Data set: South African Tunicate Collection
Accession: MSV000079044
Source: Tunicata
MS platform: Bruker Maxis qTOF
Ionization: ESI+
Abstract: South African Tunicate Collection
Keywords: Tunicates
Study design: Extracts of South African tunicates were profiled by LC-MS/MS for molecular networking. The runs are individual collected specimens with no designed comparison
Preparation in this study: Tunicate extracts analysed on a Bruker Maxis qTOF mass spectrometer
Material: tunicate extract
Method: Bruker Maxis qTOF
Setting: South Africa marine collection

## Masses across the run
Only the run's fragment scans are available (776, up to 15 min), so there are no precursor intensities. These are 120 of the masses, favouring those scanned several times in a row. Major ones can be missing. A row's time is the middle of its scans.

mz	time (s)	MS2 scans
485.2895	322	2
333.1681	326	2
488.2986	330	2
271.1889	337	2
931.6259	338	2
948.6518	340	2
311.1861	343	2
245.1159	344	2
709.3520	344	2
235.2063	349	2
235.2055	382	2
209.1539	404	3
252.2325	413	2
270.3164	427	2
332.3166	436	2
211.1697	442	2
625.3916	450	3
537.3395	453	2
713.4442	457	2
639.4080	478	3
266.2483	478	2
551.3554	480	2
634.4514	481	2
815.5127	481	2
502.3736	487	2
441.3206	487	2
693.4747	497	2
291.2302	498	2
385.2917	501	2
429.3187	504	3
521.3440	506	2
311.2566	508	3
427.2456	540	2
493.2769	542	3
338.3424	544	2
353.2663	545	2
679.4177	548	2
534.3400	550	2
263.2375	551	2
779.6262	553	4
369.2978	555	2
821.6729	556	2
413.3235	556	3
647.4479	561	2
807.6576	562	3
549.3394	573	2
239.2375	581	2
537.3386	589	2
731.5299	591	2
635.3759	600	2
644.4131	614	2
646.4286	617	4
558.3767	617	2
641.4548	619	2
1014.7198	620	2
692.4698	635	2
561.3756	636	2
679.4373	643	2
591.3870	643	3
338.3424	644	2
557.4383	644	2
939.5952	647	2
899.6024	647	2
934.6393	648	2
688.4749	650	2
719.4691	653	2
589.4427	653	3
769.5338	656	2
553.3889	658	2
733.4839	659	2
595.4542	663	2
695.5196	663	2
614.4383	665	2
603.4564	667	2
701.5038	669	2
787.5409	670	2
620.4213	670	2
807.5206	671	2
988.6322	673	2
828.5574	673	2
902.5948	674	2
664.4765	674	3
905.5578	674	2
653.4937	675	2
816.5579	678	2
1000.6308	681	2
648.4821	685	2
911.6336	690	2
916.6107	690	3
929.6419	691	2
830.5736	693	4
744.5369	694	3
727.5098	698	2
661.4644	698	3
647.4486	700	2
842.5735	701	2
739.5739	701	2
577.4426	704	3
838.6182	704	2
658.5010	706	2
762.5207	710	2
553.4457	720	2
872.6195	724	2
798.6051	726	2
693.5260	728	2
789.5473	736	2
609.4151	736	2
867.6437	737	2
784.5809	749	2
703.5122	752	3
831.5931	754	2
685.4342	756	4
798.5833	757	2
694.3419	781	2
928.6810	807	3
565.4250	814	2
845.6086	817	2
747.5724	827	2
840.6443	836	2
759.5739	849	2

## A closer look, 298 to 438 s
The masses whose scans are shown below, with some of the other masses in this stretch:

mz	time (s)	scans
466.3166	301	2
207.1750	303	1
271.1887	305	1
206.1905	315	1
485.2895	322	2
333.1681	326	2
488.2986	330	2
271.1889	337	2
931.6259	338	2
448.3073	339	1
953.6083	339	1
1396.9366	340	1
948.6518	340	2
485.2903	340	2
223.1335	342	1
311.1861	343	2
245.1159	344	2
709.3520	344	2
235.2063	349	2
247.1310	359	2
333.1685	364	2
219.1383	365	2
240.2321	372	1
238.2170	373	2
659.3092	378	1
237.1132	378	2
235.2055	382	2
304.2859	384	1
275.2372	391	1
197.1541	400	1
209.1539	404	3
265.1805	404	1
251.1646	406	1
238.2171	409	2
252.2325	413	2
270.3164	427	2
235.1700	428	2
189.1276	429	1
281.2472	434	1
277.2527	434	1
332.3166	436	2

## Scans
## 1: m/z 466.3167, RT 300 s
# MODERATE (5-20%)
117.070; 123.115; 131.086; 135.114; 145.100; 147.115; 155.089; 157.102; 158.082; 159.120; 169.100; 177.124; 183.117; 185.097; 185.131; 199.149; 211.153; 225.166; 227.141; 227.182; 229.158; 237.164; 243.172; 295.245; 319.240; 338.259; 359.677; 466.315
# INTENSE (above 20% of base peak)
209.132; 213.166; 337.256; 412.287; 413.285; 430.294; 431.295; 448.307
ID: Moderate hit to glycocholic acid, CC(CCC(O)=NCC(=O)O)C1CCC2C3C(O)CC4CC(O)CCC4(C)C3CC(O)C12C; C26H43NO6 as [M+H]+. The formula is firmer than the structure.
Peak formulas, by exact mass: 466.315 C26H44NO6+ (precursor); 448.307 C26H42NO5+ (loss of H2O); 430.294 C26H40NO4+ (loss of 2 H2O); 412.287 C26H38NO3+ (loss of 3 H2O); 337.256 C24H33O+; 229.158 C16H21O+; 225.166 C17H21+; 213.166 C16H21+; 209.132 C16H17+; 199.149 C15H19+; 183.117 C14H15+; 158.082 C7H12NO3+; 157.102 C12H13+

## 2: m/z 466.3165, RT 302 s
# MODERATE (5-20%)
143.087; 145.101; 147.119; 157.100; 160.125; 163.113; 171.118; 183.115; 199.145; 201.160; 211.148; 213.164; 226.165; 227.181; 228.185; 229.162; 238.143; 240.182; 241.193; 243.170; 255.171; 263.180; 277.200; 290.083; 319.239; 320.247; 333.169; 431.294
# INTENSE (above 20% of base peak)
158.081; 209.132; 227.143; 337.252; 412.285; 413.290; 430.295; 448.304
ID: C26H43NO6, [M+H]+: glycocholic acid or an isomer (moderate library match). CC(CCC(O)=NCC(=O)O)C1CCC2C3C(O)CC4CC(O)CCC4(C)C3CC(O)C12C.
Peak formulas, by exact mass: 448.304 C26H42NO5+ (loss of H2O); 430.295 C26H40NO4+ (loss of 2 H2O); 412.285 C26H38NO3+ (loss of 3 H2O); 337.252 C24H33O+; 227.181 C17H23+; 227.143 C16H19O+; 213.164 C16H21+; 211.148 C16H19+; 209.132 C16H17+; 171.118 C13H15+; 158.081 C7H12NO3+

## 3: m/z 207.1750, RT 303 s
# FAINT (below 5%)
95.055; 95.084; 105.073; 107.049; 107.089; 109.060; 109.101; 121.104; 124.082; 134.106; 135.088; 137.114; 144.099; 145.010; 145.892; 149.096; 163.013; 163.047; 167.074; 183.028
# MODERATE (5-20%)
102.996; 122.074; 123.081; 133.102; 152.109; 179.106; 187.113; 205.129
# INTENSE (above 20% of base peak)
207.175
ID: Tentative composition C14H23O+.

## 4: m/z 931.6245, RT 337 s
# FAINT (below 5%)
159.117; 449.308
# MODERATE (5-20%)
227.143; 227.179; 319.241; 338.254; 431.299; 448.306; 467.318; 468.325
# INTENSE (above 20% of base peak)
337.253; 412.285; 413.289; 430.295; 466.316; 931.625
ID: Ion formula C52H87N2O12+; adduct and structure open.
Peak formulas, by exact mass: 931.625 C52H87N2O12+ (precursor); 468.325 C33H42NO+; 466.316 C26H44NO6+; 448.306 C26H42NO5+; 431.299 C23H43O7+; 430.295 C26H40NO4+; 412.285 C26H38NO3+; 337.253 C24H33O+; 227.179 C17H23+; 227.143 C16H19O+; 159.117 C12H15+

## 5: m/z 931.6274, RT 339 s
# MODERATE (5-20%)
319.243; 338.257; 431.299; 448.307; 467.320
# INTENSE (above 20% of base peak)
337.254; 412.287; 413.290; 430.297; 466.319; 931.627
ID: Ion formula C52H87N2O12+; adduct and structure open. Likely class: Steroids and steroid derivatives.
Peak formulas, by exact mass: 931.627 C52H87N2O12+ (precursor); 466.319 C26H44NO6+; 448.307 C26H42NO5+; 430.297 C26H40NO4+; 412.287 C26H38NO3+; 337.254 C24H33O+; 319.243 C24H31+

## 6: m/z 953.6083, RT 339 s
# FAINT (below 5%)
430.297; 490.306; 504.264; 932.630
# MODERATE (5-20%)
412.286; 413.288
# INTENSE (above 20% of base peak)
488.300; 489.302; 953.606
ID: Ion formula C52H86N2NaO12+; adduct and structure open.

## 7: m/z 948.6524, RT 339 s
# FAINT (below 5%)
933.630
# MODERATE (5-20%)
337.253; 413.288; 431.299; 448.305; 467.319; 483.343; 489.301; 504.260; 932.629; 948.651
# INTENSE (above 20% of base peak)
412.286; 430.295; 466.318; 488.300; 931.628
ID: Likely glycocholic acid, CC(CCC(=O)NCC(=O)O)C1CCC2C3C(O)CC4CC(O)CCC4(C)C3CC(O)C12C or a close isomer (C26H43NO6, [2M+NH4]+). This ion alone may not settle the call.
Peak formulas, by exact mass: 948.651 C52H90N3O12+ (precursor); 932.629 C51H86N3O12+ (loss of CH4); 931.628 C52H87N2O12+ (loss of NH3); 483.343 C26H47N2O6+; 466.318 C26H44NO6+; 412.286 C26H38NO3+; 337.253 C24H33O+

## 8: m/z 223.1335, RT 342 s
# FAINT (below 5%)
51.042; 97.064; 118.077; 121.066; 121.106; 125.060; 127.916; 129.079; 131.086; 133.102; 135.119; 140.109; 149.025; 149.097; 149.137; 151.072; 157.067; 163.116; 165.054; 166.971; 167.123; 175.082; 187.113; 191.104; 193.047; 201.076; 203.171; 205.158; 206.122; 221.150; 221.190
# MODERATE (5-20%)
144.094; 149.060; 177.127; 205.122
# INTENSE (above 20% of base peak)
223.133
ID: Ion formula C13H19O3+; adduct and structure open.
Peak formulas, by exact mass: 223.133 C13H19O3+ (precursor); 205.122 C13H17O2+ (loss of H2O); 187.113 C13H15O+ (loss of 2 H2O); 177.127 C12H17O+ (loss of CH2O2); 165.054 C9H9O3+ (loss of C4H10); 149.097 C10H13O+ (loss of C3H6O2); 149.060 C9H9O2+ (loss of C4H10O); 133.102 C10H13+ (loss of C3H6O3); 131.086 C10H11+ (loss of C3H8O3); 125.060 C7H9O2+ (loss of C6H10O); 121.066 C8H9O+; 97.064 C6H9O+

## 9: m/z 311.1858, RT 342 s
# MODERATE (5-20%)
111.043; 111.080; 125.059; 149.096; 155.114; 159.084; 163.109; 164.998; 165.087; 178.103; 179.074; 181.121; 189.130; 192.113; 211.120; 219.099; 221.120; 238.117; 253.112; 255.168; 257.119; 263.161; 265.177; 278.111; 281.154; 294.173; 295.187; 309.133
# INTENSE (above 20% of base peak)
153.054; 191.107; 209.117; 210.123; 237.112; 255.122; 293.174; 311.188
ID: Tentative composition C17H27O5+. This scan alone may not settle the call.
Peak formulas, by exact mass: 311.188 C17H27O5+ (precursor); 293.174 C17H25O4+ (loss of H2O); 255.122 C13H19O5+ (loss of C4H8); 237.112 C13H17O4+ (loss of C4H10O); 209.117 C12H17O3+; 191.107 C12H15O2+; 153.054 C8H9O3+; 149.096 C10H13O+; 111.080 C7H11O+

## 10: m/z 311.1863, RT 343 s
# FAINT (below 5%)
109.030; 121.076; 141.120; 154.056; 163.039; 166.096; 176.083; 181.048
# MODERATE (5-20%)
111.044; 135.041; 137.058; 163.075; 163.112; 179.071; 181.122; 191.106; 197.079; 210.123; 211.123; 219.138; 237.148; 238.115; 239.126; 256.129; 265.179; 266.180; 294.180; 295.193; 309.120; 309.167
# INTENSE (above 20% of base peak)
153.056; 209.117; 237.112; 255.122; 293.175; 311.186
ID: Tentative composition C17H27O5+.
Peak formulas, by exact mass: 311.186 C17H27O5+ (precursor); 293.175 C17H25O4+ (loss of H2O); 265.179 C16H25O3+ (loss of CH2O2); 255.122 C13H19O5+ (loss of C4H8); 239.126 C13H19O4+ (loss of C4H8O); 237.148 C14H21O3+ (loss of C3H6O2); 237.112 C13H17O4+ (loss of C4H10O); 219.138 C14H19O2+ (loss of C3H8O3); 209.117 C12H17O3+; 191.106 C12H15O2+; 181.122 C11H17O2+; 179.071 C10H11O3+; 163.112 C11H15O+; 163.075 C10H11O2+; 163.039 C9H7O3+; 153.056 C8H9O3+; 111.044 C6H7O2+

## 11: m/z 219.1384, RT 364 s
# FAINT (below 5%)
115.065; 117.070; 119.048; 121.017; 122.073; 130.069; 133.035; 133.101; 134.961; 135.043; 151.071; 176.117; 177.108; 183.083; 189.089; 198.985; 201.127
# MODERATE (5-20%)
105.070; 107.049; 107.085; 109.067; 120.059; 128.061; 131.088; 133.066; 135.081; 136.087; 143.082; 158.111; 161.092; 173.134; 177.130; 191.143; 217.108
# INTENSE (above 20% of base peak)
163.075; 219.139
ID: Ion formula C14H19O2+; adduct and structure open.
Peak formulas, by exact mass: 219.139 C14H19O2+ (precursor); 201.127 C14H17O+ (loss of H2O); 191.143 C13H19O+ (loss of CO); 163.075 C10H11O2+ (loss of C4H8); 135.081 C9H11O+ (loss of C5H8O); 135.043 C8H7O2+ (loss of C6H12); 133.101 C10H13+ (loss of C4H6O2); 133.066 C9H9O+ (loss of C5H10O); 119.048 C8H7O+; 117.070 C9H9+; 107.085 C8H11+; 107.049 C7H7O+; 105.070 C8H9+

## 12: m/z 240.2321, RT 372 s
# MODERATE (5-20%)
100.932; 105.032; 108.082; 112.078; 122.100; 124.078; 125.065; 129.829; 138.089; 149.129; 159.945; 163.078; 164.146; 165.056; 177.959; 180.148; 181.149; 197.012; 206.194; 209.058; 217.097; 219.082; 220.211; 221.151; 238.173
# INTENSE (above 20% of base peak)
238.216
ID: Tentative composition C15H30NO+.

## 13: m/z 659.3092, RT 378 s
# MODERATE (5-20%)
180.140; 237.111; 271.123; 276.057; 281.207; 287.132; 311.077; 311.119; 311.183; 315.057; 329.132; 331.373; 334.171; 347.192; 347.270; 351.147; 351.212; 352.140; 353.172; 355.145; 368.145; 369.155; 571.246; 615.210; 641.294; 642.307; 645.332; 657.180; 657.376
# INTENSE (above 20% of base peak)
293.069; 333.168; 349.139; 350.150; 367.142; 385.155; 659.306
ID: Candidate ion formulas, none certain: C37H47N4O3S2+, score 0.15. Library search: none.

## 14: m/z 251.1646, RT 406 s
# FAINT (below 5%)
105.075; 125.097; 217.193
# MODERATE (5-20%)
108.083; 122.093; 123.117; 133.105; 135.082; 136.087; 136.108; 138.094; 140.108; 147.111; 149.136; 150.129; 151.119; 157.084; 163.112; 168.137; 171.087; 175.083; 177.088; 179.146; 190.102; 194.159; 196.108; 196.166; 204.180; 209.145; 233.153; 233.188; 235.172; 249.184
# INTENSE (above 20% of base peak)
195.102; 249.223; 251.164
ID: C15H23O3+; most likely C15H22O3 as [M+H]+. No structure assigned.

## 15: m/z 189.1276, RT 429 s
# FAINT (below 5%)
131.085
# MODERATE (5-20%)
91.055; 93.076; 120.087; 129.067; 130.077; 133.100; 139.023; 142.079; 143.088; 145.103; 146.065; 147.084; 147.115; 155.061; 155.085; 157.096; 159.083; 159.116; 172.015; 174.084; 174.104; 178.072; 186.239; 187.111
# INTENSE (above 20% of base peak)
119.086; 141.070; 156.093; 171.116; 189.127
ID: C13H17O+; most likely C13H16O as [M+H]+. No structure assigned.
Peak formulas, by exact mass: 189.127 C13H17O+ (precursor); 171.116 C13H15+ (loss of H2O); 159.116 C12H15+ (loss of CH2O); 155.085 C12H11+; 141.070 C11H9+; 131.085 C10H11+ (loss of C3H6O); 119.086 C9H11+ (loss of C4H6O); 91.055 C7H7+ (loss of C6H10O)

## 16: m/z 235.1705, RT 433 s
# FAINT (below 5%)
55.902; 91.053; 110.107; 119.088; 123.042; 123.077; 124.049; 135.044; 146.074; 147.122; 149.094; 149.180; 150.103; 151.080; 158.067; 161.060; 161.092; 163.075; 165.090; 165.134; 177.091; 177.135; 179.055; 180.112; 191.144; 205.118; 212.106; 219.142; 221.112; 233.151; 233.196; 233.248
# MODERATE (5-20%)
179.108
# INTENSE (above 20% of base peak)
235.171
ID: C15H23O2+; most likely C15H22O2 as [M+H]+. No structure assigned.
Peak formulas, by exact mass: 235.171 C15H23O2+ (precursor); 191.144 C13H19O+ (loss of C2H4O); 179.108 C11H15O2+ (loss of C4H8); 177.091 C11H13O2+ (loss of C4H10); 163.075 C10H11O2+ (loss of C5H12); 135.044 C8H7O2+

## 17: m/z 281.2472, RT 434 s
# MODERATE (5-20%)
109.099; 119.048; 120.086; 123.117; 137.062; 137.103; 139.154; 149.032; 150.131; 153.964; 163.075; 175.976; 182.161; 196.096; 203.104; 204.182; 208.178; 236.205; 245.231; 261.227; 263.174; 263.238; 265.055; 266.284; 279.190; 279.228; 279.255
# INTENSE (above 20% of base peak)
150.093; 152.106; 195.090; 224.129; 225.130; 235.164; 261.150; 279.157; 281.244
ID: Losses from the precursor: H2O to 263.238. Small ions: 123.117 C9H15+. No confident formula. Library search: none.

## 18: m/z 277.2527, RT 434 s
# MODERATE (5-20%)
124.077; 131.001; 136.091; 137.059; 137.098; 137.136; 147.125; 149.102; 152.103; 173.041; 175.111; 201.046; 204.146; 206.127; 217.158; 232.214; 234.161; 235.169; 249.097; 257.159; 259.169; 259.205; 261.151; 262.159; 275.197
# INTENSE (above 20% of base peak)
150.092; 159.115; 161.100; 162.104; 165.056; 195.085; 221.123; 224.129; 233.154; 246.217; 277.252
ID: No confident formula. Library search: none.

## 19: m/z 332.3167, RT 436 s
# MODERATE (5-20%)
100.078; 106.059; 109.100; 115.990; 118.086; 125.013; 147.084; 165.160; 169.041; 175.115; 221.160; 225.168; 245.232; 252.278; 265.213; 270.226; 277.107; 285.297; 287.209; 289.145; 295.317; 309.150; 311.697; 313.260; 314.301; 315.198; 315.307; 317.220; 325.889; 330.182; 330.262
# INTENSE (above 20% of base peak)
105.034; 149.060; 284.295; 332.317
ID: Tentative composition C19H42NO3+.

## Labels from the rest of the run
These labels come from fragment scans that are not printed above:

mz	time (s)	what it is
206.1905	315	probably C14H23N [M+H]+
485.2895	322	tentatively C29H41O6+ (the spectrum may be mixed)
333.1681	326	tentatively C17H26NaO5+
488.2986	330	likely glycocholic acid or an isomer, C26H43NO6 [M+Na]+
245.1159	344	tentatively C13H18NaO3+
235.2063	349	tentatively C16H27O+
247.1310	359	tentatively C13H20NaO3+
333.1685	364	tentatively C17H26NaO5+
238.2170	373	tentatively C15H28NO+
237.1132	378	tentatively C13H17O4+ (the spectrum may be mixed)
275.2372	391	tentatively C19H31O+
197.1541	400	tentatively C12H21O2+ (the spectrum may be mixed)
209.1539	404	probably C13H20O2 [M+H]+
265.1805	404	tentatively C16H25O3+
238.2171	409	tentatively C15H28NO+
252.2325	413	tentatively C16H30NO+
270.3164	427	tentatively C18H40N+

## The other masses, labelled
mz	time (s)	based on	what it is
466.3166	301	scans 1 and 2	tentatively glycocholic acid or an isomer, C26H43NO6 [M+H]+
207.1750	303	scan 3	tentatively C14H23O+
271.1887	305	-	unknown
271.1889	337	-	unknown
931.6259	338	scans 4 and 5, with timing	probably [2M+H]+ of the molecule that gives 948.6518 (likely glycocholic acid or an isomer)
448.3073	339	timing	probably [M+H-H2O]+ of the molecule that gives 948.6518 (likely glycocholic acid or an isomer)
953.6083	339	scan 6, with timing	probably [2M+Na]+ of the molecule that gives 948.6518 (likely glycocholic acid or an isomer)
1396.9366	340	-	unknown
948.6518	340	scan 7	likely glycocholic acid or an isomer, C26H43NO6 [2M+NH4]+
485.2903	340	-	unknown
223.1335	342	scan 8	C13H19O3+
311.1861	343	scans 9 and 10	tentatively C17H27O5+
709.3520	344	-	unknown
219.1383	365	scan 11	C14H19O2+
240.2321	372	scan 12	tentatively C15H30NO+
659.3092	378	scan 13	unknown
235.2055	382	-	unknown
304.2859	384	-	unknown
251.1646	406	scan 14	probably C15H22O3 [M+H]+
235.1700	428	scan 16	probably C15H22O2 [M+H]+
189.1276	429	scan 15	probably C13H16O [M+H]+
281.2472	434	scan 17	unknown
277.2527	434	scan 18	unknown
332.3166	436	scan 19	tentatively C19H42NO3+

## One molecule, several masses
- At 340 s, 4 masses probably come from one molecule, likely glycocholic acid or an isomer (C26H43NO6): 948.6518 [2M+NH4]+, 448.3073 [M+H-H2O]+, 931.6259 [2M+H]+ and 953.6083 [2M+Na]+.